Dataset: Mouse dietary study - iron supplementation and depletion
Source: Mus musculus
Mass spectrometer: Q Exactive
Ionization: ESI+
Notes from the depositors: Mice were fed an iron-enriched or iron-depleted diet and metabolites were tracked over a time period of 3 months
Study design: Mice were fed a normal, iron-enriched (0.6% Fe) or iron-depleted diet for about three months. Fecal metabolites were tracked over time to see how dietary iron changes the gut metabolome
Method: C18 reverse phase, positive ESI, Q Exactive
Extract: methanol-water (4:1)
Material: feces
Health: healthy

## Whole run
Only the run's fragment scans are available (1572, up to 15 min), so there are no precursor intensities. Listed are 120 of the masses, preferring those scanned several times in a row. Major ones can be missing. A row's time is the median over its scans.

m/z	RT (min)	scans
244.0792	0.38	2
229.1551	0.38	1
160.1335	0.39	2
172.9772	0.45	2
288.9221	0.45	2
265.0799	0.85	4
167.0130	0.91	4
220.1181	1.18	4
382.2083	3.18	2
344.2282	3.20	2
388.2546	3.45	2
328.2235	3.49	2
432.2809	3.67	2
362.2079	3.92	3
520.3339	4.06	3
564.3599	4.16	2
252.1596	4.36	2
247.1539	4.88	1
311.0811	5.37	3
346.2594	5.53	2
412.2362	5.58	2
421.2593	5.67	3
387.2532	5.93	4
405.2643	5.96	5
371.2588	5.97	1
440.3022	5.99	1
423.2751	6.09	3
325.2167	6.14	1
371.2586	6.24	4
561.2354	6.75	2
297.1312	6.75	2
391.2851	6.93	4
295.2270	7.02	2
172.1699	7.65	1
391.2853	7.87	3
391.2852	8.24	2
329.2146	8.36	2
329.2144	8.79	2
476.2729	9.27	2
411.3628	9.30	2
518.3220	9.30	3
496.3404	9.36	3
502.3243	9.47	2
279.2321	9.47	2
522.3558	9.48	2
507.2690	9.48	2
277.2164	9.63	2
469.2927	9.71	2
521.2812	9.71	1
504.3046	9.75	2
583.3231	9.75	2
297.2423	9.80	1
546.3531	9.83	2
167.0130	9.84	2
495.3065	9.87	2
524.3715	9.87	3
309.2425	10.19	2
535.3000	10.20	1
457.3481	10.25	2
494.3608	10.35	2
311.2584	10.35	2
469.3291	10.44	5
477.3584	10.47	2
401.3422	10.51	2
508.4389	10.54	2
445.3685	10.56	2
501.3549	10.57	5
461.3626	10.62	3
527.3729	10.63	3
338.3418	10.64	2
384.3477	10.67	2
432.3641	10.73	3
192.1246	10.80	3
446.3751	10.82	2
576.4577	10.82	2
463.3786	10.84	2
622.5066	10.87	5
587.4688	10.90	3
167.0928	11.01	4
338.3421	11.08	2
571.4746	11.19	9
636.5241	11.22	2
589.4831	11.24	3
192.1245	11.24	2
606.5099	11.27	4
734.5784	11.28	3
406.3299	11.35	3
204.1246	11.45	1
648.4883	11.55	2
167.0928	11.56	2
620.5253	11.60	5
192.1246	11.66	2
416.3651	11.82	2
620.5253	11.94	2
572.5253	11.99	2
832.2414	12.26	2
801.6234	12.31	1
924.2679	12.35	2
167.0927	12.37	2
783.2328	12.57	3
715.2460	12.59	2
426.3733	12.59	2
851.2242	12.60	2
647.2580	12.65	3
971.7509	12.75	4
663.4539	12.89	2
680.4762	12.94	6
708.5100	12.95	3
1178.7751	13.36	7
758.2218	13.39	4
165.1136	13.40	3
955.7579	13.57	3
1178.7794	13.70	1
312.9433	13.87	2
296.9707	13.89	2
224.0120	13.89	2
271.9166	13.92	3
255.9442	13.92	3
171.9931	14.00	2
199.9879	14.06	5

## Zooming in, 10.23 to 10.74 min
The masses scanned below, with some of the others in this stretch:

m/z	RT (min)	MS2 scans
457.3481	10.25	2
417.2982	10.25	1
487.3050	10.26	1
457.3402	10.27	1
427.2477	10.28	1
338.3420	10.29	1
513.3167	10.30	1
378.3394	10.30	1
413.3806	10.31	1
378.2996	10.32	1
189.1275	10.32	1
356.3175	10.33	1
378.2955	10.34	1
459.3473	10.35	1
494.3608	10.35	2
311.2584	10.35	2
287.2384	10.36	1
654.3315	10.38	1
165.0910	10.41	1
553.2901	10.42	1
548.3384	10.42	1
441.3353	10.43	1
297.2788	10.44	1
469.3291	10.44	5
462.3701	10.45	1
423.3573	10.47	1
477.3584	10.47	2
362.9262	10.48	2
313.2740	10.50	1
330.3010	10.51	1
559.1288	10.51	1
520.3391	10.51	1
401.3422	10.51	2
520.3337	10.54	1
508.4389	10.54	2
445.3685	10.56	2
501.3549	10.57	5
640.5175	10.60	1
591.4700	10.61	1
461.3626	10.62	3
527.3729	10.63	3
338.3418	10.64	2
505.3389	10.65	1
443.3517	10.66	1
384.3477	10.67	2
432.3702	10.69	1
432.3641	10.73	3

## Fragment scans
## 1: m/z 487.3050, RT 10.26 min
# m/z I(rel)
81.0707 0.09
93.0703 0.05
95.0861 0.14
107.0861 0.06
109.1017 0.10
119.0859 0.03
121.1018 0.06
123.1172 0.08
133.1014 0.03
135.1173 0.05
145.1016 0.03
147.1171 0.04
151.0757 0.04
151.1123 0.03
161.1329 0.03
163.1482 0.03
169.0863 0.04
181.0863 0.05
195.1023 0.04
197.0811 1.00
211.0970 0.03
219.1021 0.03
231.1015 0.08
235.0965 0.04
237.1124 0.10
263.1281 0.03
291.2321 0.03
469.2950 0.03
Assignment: The ion is C29H43O6+. Confidence 1.00. Likely class: Prenol lipids.
Peaks:
  81.0707 = C6H9+
  93.0703 = C7H9+
  95.0861 = C7H11+
  107.0861 = C8H11+
  109.1017 = C8H13+
  121.1018 = C9H13+
  123.1172 = C9H15+
  135.1173 = C10H15+
  181.0863 = C10H13O3+
  195.1023 = C11H15O3+
  197.0811 = C10H13O4+
  231.1015 = C14H15O3+
  237.1124 = C13H17O4+

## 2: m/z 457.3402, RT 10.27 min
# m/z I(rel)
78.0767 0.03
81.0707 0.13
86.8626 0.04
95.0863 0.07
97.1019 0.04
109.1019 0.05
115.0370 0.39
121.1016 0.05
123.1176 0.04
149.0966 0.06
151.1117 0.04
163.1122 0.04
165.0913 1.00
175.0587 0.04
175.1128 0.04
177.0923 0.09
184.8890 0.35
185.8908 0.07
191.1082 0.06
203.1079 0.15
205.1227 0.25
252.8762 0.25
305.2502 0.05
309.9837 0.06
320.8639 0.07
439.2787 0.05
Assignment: Tentative composition C23H45N4O5+. The call may need more than this one scan. Confidence 0.64.
Peaks:
  81.0707 = C6H9+
  95.0863 = C7H11+
  97.1019 = C7H13+
  109.1019 = C8H13+
  121.1016 = C9H13+
  123.1176 = C9H15+
  149.0966 = C10H13O+
  151.1117 = C10H15O+
  163.1122 = C11H15O+
  165.0913 = C10H13O2+
  175.1128 = C12H15O+
  177.0923 = C11H13O2+
  191.1082 = C12H15O2+
  203.1079 = C13H15O2+
  205.1227 = C13H17O2+

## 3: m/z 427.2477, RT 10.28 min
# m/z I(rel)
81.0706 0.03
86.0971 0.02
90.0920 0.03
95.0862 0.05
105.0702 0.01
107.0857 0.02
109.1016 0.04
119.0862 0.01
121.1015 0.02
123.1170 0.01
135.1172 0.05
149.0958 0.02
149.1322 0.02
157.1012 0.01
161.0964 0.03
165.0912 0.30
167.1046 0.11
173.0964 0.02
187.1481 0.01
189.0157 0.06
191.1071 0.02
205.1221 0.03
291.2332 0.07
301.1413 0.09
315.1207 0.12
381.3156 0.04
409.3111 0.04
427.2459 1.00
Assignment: C24H36NaO5+; most likely C24H36O5 as [M+Na]+. No structure assigned. Confidence 0.78. Likely class: Benzene and substituted derivatives. A better scan would help confirm this.
Peaks:
  81.0706 = C6H9+
  95.0862 = C7H11+
  105.0702 = C8H9+
  107.0857 = C8H11+
  109.1016 = C8H13+
  119.0862 = C9H11+
  121.1015 = C9H13+
  123.1170 = C9H15+
  135.1172 = C10H15+
  149.0958 = C10H13O+
  149.1322 = C11H17+
  157.1012 = C12H13+
  161.0964 = C11H13O+
  165.0912 = C10H13O2+
  167.1046 = C8H16NaO2+
  173.0964 = C12H13O+
  189.0157 = C8H6NaO4+
  191.1071 = C12H15O2+
  291.2332 = C19H31O2+
  301.1413 = C16H22NaO4+
  315.1207 = C16H20NaO5+
  427.2459 = C24H36NaO5+ precursor
Ranked candidates for C24H36O5 [M+Na]+:
  2-O-octanoyl 1-O-octyl benzene-1,2-dicarboxylate, CCCCCCCCOC(=O)c1ccccc1C(=O)OC(=O)CCCCCCC 8%
  CCCCC(CC)COC(=O)c1ccccc1C(=O)OCC(CC)CCC(C)=O (in silico) 4%
  other 88%

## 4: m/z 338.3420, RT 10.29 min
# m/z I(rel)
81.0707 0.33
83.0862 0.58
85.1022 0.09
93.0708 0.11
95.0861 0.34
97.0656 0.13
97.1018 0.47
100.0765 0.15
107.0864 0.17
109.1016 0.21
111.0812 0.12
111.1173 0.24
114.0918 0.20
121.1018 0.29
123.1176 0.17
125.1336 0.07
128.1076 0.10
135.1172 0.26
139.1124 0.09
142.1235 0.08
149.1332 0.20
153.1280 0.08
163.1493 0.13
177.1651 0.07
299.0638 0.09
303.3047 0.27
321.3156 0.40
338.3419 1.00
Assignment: The ion is C22H44NO+. Confidence 1.00. Likely class: Fatty Acyls.
Peaks:
  81.0707 = C6H9+
  83.0862 = C6H11+
  85.1022 = C6H13+
  93.0708 = C7H9+
  95.0861 = C7H11+
  97.0656 = C6H9O+
  97.1018 = C7H13+
  100.0765 = C5H10NO+
  107.0864 = C8H11+
  109.1016 = C8H13+
  111.0812 = C7H11O+
  111.1173 = C8H15+
  114.0918 = C6H12NO+
  121.1018 = C9H13+
  123.1176 = C9H15+
  125.1336 = C9H17+
  128.1076 = C7H14NO+
  135.1172 = C10H15+
  139.1124 = C9H15O+
  142.1235 = C8H16NO+
  149.1332 = C11H17+
  153.1280 = C10H17O+
  163.1493 = C12H19+
  177.1651 = C13H21+
  303.3047 = C22H39+
  321.3156 = C22H41O+
  338.3419 = C22H44NO+ precursor

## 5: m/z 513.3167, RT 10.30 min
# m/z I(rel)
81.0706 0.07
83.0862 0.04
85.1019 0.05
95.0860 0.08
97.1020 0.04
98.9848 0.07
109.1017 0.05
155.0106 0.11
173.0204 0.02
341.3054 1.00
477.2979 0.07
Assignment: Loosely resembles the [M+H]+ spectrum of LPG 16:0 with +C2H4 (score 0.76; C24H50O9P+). Low-mass fragments fit 95.0860 C7H11+, 81.0706 C6H9+.

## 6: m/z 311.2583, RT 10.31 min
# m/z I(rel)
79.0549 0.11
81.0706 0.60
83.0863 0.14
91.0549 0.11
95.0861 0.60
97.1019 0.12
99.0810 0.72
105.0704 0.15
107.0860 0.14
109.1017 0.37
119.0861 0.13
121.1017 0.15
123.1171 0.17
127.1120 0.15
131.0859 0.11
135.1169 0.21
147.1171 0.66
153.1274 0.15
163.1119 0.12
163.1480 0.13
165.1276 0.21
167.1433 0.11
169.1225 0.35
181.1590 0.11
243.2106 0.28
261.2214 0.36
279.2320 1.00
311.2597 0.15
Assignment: Tentatively the lipid FA 18:2;O methyl ester (C19H34O3, [M+H]+). Confidence 0.53.
Peaks:
  79.0549 = C6H7+
  81.0706 = C6H9+
  83.0863 = C6H11+
  91.0549 = C7H7+
  95.0861 = C7H11+
  97.1019 = C7H13+
  99.0810 = C6H11O+
  105.0704 = C8H9+
  107.0860 = C8H11+
  109.1017 = C8H13+
  119.0861 = C9H11+
  121.1017 = C9H13+
  123.1171 = C9H15+
  127.1120 = C8H15O+
  131.0859 = C10H11+
  135.1169 = C10H15+
  147.1171 = C11H15+
  153.1274 = C10H17O+
  163.1119 = C11H15O+
  163.1480 = C12H19+
  165.1276 = C11H17O+
  167.1433 = C11H19O+
  169.1225 = C10H17O2+
  181.1590 = C12H21O+
  261.2214 = C18H29O+
  279.2320 = C18H31O2+
  311.2597 = C19H35O3+ precursor

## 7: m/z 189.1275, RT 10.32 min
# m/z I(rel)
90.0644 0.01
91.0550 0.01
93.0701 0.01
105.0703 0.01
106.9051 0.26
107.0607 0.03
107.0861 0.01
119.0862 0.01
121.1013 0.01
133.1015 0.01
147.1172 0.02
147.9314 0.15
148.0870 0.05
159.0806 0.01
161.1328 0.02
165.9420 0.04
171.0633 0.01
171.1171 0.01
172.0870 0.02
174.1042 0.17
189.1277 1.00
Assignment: Tentative composition C13H17O+. The call may need more than this one scan.

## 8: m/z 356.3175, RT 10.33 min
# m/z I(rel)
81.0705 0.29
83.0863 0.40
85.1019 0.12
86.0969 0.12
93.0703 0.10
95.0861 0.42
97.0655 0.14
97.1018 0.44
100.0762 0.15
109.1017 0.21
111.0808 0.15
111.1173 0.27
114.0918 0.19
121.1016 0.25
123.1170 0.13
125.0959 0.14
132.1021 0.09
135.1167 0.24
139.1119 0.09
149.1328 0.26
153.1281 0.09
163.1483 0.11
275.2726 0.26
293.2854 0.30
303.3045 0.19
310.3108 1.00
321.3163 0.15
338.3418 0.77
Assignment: C21H42NO3+; most likely C21H41NO3 as [M+H]+. No structure assigned. Confidence 0.90.
Peaks:
  81.0705 = C6H9+
  83.0863 = C6H11+
  85.1019 = C6H13+
  86.0969 = C5H12N+
  93.0703 = C7H9+
  95.0861 = C7H11+
  97.0655 = C6H9O+
  97.1018 = C7H13+
  100.0762 = C5H10NO+
  109.1017 = C8H13+
  111.0808 = C7H11O+
  111.1173 = C8H15+
  114.0918 = C6H12NO+
  121.1016 = C9H13+
  123.1170 = C9H15+
  125.0959 = C8H13O+
  132.1021 = C6H14NO2+
  135.1167 = C10H15+
  139.1119 = C9H15O+
  149.1328 = C11H17+
  153.1281 = C10H17O+
  163.1483 = C12H19+
  293.2854 = C20H37O+
  310.3108 = C20H40NO+

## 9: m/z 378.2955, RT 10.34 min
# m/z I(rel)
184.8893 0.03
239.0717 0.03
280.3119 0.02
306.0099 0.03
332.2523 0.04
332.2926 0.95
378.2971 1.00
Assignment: Ranked ion formulas (unconfirmed): C18H40N3O5+ 0.13.

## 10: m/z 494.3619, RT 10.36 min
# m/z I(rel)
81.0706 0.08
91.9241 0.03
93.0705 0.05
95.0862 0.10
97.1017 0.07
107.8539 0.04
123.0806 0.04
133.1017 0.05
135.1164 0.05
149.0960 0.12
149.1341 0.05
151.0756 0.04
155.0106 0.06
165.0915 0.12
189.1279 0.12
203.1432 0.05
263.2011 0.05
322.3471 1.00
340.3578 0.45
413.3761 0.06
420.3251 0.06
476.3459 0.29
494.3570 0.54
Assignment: Level 3: related to LPE O-16:1, with +C4H8 (+56.0626 Da). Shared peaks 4, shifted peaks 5. That gives C25H52NO6P ([M+H]+). The formula is firmer than the structure.
Peaks:
  81.0706 = C6H9+
  95.0862 = C7H11+
  97.1017 = C7H13+
  135.1164 = C10H15+
  155.0106 = C3H8O5P+
  322.3471 = C22H44N+
  340.3578 = C22H46NO+
  420.3251 = C22H47NO4P+
  494.3570 = C25H53NO6P+ precursor

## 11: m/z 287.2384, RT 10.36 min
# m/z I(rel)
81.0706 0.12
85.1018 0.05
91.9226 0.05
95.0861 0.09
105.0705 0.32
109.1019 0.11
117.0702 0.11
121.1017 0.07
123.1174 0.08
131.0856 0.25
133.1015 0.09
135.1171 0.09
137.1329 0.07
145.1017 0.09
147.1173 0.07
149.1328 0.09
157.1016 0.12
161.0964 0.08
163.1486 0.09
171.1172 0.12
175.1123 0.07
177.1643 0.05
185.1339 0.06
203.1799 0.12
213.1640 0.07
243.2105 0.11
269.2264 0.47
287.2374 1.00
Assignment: The ion is C20H31O+. Confidence 1.00.
Peaks:
  81.0706 = C6H9+
  85.1018 = C6H13+
  95.0861 = C7H11+
  105.0705 = C8H9+
  109.1019 = C8H13+
  117.0702 = C9H9+
  121.1017 = C9H13+
  123.1174 = C9H15+
  131.0856 = C10H11+
  133.1015 = C10H13+
  135.1171 = C10H15+
  137.1329 = C10H17+
  145.1017 = C11H13+
  147.1173 = C11H15+
  149.1328 = C11H17+
  157.1016 = C12H13+
  161.0964 = C11H13O+
  163.1486 = C12H19+
  171.1172 = C13H15+
  175.1123 = C12H15O+
  177.1643 = C13H21+
  185.1339 = C14H17+
  203.1799 = C15H23+
  213.1640 = C16H21+
  269.2264 = C20H29+
  287.2374 = C20H31O+ precursor

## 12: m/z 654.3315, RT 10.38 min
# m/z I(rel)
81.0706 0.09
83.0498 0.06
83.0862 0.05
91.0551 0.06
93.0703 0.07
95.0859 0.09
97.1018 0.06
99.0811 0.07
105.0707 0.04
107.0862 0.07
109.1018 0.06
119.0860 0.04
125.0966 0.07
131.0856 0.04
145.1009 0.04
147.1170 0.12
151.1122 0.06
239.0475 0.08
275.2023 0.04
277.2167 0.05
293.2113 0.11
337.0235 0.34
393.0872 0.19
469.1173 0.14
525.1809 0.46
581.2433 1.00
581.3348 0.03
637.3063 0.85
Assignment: [M+NH4]+ of C33H50O8P2; best candidate, uncertain: CC(C)(C)c1ccc(OP2(=O)OCC3(CO2)COP(=O)(Oc2ccc(C(C)(C)C)cc2C(C)(C)C)OC3)c(C(C)(C)C)c1. Confidence 0.63.
Peaks:
  81.0706 = C6H9+
  83.0498 = C5H7O+
  83.0862 = C6H11+
  91.0551 = C7H7+
  93.0703 = C7H9+
  95.0859 = C7H11+
  97.1018 = C7H13+
  99.0811 = C6H11O+
  107.0862 = C8H11+
  109.1018 = C8H13+
  119.0860 = C9H11+
  125.0966 = C8H13O+
  147.1170 = C11H15+
  151.1122 = C10H15O+
  239.0475 = C11H12O4P+
  277.2167 = C18H29O2+
  293.2113 = C18H29O3+
  393.0872 = C15H23O8P2+
  525.1809 = C25H35O8P2+
  581.2433 = C29H43O8P2+
  637.3063 = C33H51O8P2+
Ranked candidates for C33H50O8P2 [M+NH4]+:
  CC(C)(C)c1ccc(OP2(=O)OCC3(CO2)COP(=O)(Oc2ccc(C(C)(C)C)cc2C(C)(C)C)OC3)c(C(C)(C)C)c1 63%
  other 37%

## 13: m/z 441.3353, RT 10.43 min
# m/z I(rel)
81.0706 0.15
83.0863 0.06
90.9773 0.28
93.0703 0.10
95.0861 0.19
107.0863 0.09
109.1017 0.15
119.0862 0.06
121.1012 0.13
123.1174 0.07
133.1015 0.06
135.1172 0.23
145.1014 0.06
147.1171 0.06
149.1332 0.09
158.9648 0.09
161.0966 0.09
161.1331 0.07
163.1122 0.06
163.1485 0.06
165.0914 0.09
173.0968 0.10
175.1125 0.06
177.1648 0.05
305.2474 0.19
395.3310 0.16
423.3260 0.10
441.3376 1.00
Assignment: The ion is C29H45O3+. Confidence 1.00. Likely class: Steroids and steroid derivatives.
Peaks:
  81.0706 = C6H9+
  83.0863 = C6H11+
  93.0703 = C7H9+
  95.0861 = C7H11+
  107.0863 = C8H11+
  109.1017 = C8H13+
  119.0862 = C9H11+
  121.1012 = C9H13+
  123.1174 = C9H15+
  133.1015 = C10H13+
  135.1172 = C10H15+
  145.1014 = C11H13+
  147.1171 = C11H15+
  149.1332 = C11H17+
  161.0966 = C11H13O+
  161.1331 = C12H17+
  163.1122 = C11H15O+
  163.1485 = C12H19+
  165.0914 = C10H13O2+
  173.0968 = C12H13O+
  175.1125 = C12H15O+
  177.1648 = C13H21+
  395.3310 = C28H43O+
  423.3260 = C29H43O2+
  441.3376 = C29H45O3+ precursor

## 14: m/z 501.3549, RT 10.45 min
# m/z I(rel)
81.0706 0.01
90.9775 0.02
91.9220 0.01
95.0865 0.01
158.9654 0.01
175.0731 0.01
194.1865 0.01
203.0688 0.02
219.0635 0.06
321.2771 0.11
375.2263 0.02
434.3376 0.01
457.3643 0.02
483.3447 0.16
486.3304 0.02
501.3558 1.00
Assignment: C29H50NaO5+; most likely C29H50O5 as [M+Na]+. No structure assigned. Confidence 0.95.
Peaks:
  81.0706 = C6H9+
  95.0865 = C7H11+
  175.0731 = C9H12NaO2+
  203.0688 = C10H12NaO3+
  219.0635 = C10H12NaO4+
  321.2771 = C19H38NaO2+
  483.3447 = C29H48NaO4+
  501.3558 = C29H50NaO5+ precursor
Ranked candidates for C29H50O5 [M+Na]+:
  CC1=C(C)C2(OO)OC(C)(CCCC(C)CCCC(C)CCCC(C)C)CCC23OC3(C)C1=O 11%
  CC1=C2CCC(C)(CCCC(C)CCCC(C)CCCC(C)C)OC2(OO)C2(C)OC2(C)C1=O 6%
  other 83%

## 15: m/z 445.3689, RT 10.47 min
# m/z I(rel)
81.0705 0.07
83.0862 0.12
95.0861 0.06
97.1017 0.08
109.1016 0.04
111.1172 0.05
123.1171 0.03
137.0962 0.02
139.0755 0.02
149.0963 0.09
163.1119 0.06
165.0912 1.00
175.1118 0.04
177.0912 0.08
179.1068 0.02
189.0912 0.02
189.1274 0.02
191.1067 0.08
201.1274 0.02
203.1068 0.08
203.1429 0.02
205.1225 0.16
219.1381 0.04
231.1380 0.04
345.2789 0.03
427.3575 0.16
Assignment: The ion is C29H49O3+. Confidence 1.00. Likely class: Prenol lipids.
Peaks:
  81.0705 = C6H9+
  83.0862 = C6H11+
  95.0861 = C7H11+
  97.1017 = C7H13+
  109.1016 = C8H13+
  111.1172 = C8H15+
  149.0963 = C10H13O+
  163.1119 = C11H15O+
  165.0912 = C10H13O2+
  177.0912 = C11H13O2+
  191.1067 = C12H15O2+
  203.1068 = C13H15O2+
  205.1225 = C13H17O2+
  427.3575 = C29H47O2+

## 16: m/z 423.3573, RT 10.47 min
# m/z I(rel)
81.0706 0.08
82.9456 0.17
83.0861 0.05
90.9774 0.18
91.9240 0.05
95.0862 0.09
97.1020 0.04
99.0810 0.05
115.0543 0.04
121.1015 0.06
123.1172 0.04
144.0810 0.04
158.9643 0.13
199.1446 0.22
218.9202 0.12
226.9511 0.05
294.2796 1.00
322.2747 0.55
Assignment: Tentative composition C25H47N2O3+. Confidence 0.77.
Peaks:
  81.0706 = C6H9+
  83.0861 = C6H11+
  95.0862 = C7H11+
  97.1020 = C7H13+
  99.0810 = C6H11O+
  121.1015 = C9H13+
  123.1172 = C9H15+
  144.0810 = C10H10N+
  199.1446 = C10H19N2O2+
  294.2796 = C19H36NO+
  322.2747 = C20H36NO2+

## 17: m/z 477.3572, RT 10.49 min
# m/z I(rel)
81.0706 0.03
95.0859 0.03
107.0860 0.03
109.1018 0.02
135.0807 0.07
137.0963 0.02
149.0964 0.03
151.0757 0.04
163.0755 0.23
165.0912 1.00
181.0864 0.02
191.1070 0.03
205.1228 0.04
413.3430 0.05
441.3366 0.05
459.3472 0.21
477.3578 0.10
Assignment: The ion is C29H49O5+. Confidence 1.00.
Peaks:
  135.0807 = C9H11O+
  151.0757 = C9H11O2+
  163.0755 = C10H11O2+
  165.0912 = C10H13O2+
  205.1228 = C13H17O2+
  413.3430 = C28H45O2+
  441.3366 = C29H45O3+
  459.3472 = C29H47O4+
  477.3578 = C29H49O5+ precursor

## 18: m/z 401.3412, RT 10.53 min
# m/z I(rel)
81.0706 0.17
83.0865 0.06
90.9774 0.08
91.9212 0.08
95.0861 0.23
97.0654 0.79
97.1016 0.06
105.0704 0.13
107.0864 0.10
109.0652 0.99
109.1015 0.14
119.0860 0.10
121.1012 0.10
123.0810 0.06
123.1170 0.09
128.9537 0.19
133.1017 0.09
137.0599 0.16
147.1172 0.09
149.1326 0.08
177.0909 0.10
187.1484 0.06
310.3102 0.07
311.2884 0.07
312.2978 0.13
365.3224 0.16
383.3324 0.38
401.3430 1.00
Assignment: The ion is C27H45O2+. Confidence 1.00.
Peaks:
  81.0706 = C6H9+
  83.0865 = C6H11+
  95.0861 = C7H11+
  97.0654 = C6H9O+
  97.1016 = C7H13+
  105.0704 = C8H9+
  107.0864 = C8H11+
  109.0652 = C7H9O+
  109.1015 = C8H13+
  119.0860 = C9H11+
  121.1012 = C9H13+
  123.0810 = C8H11O+
  123.1170 = C9H15+
  133.1017 = C10H13+
  137.0599 = C8H9O2+
  147.1172 = C11H15+
  149.1326 = C11H17+
  177.0909 = C11H13O2+
  187.1484 = C14H19+
  365.3224 = C27H41+
  383.3324 = C27H43O+
  401.3430 = C27H45O2+ precursor

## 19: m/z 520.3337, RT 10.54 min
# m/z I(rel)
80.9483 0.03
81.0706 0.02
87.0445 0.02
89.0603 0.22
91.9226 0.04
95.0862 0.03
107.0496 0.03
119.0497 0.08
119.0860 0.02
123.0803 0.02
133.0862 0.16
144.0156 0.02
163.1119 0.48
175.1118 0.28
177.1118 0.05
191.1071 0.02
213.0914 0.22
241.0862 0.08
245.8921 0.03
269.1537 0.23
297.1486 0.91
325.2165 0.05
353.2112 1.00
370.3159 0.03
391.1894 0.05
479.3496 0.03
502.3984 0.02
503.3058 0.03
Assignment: Tentative composition C22H50NO12+. The call may need more than this one scan. Much of the strong signal is not assigned to this ion.

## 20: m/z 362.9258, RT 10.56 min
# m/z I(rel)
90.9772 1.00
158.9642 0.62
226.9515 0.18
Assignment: Reads as salt cluster ion. Confidence 0.94.

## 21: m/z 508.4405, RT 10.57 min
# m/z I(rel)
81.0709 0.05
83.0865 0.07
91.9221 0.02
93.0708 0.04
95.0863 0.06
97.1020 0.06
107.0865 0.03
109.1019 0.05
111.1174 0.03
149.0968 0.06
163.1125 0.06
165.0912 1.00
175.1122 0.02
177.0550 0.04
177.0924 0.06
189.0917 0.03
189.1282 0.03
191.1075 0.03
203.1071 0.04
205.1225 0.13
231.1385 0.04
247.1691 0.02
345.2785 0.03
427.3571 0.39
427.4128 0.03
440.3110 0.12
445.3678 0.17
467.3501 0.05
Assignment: Low-mass fragments fit 163.1125 C11H15O+, 149.0968 C10H13O+, 109.1019 C8H13+, 97.1020 C7H13+, 95.0863 C7H11+.

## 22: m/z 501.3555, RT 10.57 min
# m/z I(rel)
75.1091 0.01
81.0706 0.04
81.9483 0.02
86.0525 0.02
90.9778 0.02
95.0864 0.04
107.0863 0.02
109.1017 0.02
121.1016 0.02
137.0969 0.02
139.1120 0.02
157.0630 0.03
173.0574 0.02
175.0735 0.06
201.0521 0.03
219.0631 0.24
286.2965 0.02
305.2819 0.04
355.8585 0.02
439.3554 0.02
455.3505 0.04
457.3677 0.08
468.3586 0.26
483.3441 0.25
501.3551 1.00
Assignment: C29H50NaO5+; most likely C29H50O5 as [M+Na]+. No structure assigned. Confidence 0.82.
Peaks:
  81.0706 = C6H9+
  95.0864 = C7H11+
  107.0863 = C8H11+
  109.1017 = C8H13+
  121.1016 = C9H13+
  137.0969 = C9H13O+
  139.1120 = C9H15O+
  157.0630 = C9H10NaO+
  173.0574 = C9H10NaO2+
  175.0735 = C9H12NaO2+
  201.0521 = C10H10NaO3+
  219.0631 = C10H12NaO4+
  305.2819 = C19H38NaO+
  439.3554 = C28H48NaO2+
  455.3505 = C28H48NaO3+
  457.3677 = C28H50NaO3+
  501.3551 = C29H50NaO5+ precursor

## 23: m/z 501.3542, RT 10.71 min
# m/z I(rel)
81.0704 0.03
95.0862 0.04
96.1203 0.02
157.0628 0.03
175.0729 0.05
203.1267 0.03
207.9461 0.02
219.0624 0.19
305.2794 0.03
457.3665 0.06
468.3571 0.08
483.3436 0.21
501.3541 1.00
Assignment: Tentative composition C29H50NaO5+. A better scan would help confirm this.

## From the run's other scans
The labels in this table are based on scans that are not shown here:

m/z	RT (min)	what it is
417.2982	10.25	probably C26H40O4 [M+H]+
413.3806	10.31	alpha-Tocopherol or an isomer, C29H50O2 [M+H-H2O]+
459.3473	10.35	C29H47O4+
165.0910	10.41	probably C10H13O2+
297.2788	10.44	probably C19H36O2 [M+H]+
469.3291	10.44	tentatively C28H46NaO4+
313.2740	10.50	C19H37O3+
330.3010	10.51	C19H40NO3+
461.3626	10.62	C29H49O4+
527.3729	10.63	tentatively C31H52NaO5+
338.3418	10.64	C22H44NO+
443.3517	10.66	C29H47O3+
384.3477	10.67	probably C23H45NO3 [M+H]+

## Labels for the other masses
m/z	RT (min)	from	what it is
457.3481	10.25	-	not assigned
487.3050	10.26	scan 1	C29H43O6+
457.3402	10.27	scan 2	tentatively C23H45N4O5+
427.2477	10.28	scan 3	probably C24H36O5 [M+Na]+
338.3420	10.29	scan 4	C22H44NO+
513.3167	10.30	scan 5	not assigned
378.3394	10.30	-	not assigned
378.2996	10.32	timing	probably [M+Na]+ of the molecule that gives 356.3175 (C21H41NO3)
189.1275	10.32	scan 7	tentatively C13H17O+
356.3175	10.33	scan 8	probably C21H41NO3 [M+H]+
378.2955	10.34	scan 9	not assigned
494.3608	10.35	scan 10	probably C25H52NO6P [M+H]+
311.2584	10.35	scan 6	tentatively FA 18:2;O methyl ester, C19H34O3 [M+H]+
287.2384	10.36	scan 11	C20H31O+
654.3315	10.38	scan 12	tentatively CC(C)(C)c1ccc(OP2(=O)OCC3(CO2)COP(=O)(Oc2ccc(C(C)(C)C)cc2C(C)(C)C)OC3)c(C(C)(C)C)c1, C33H50O8P2 [M+NH4]+, usually a lab contaminant
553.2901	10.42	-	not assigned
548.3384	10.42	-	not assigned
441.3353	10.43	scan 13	C29H45O3+
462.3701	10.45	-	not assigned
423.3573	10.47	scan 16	tentatively C25H47N2O3+
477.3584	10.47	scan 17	C29H49O5+
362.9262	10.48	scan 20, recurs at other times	probably a salt cluster ion (perhaps background, or a peak's tail)
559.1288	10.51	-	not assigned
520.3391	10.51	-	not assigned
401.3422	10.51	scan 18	C27H45O2+
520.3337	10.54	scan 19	tentatively C22H50NO12+ (the spectrum may be mixed)
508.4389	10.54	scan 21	not assigned
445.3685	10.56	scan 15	C29H49O3+
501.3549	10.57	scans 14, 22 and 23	probably C29H50O5 [M+Na]+
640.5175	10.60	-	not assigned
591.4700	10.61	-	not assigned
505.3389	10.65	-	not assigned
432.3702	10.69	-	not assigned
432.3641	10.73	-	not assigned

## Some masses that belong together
- At 10.33 min, 2 masses probably come from one molecule, C21H41NO3: 356.3175 [M+H]+ and 378.2996 [M+Na]+.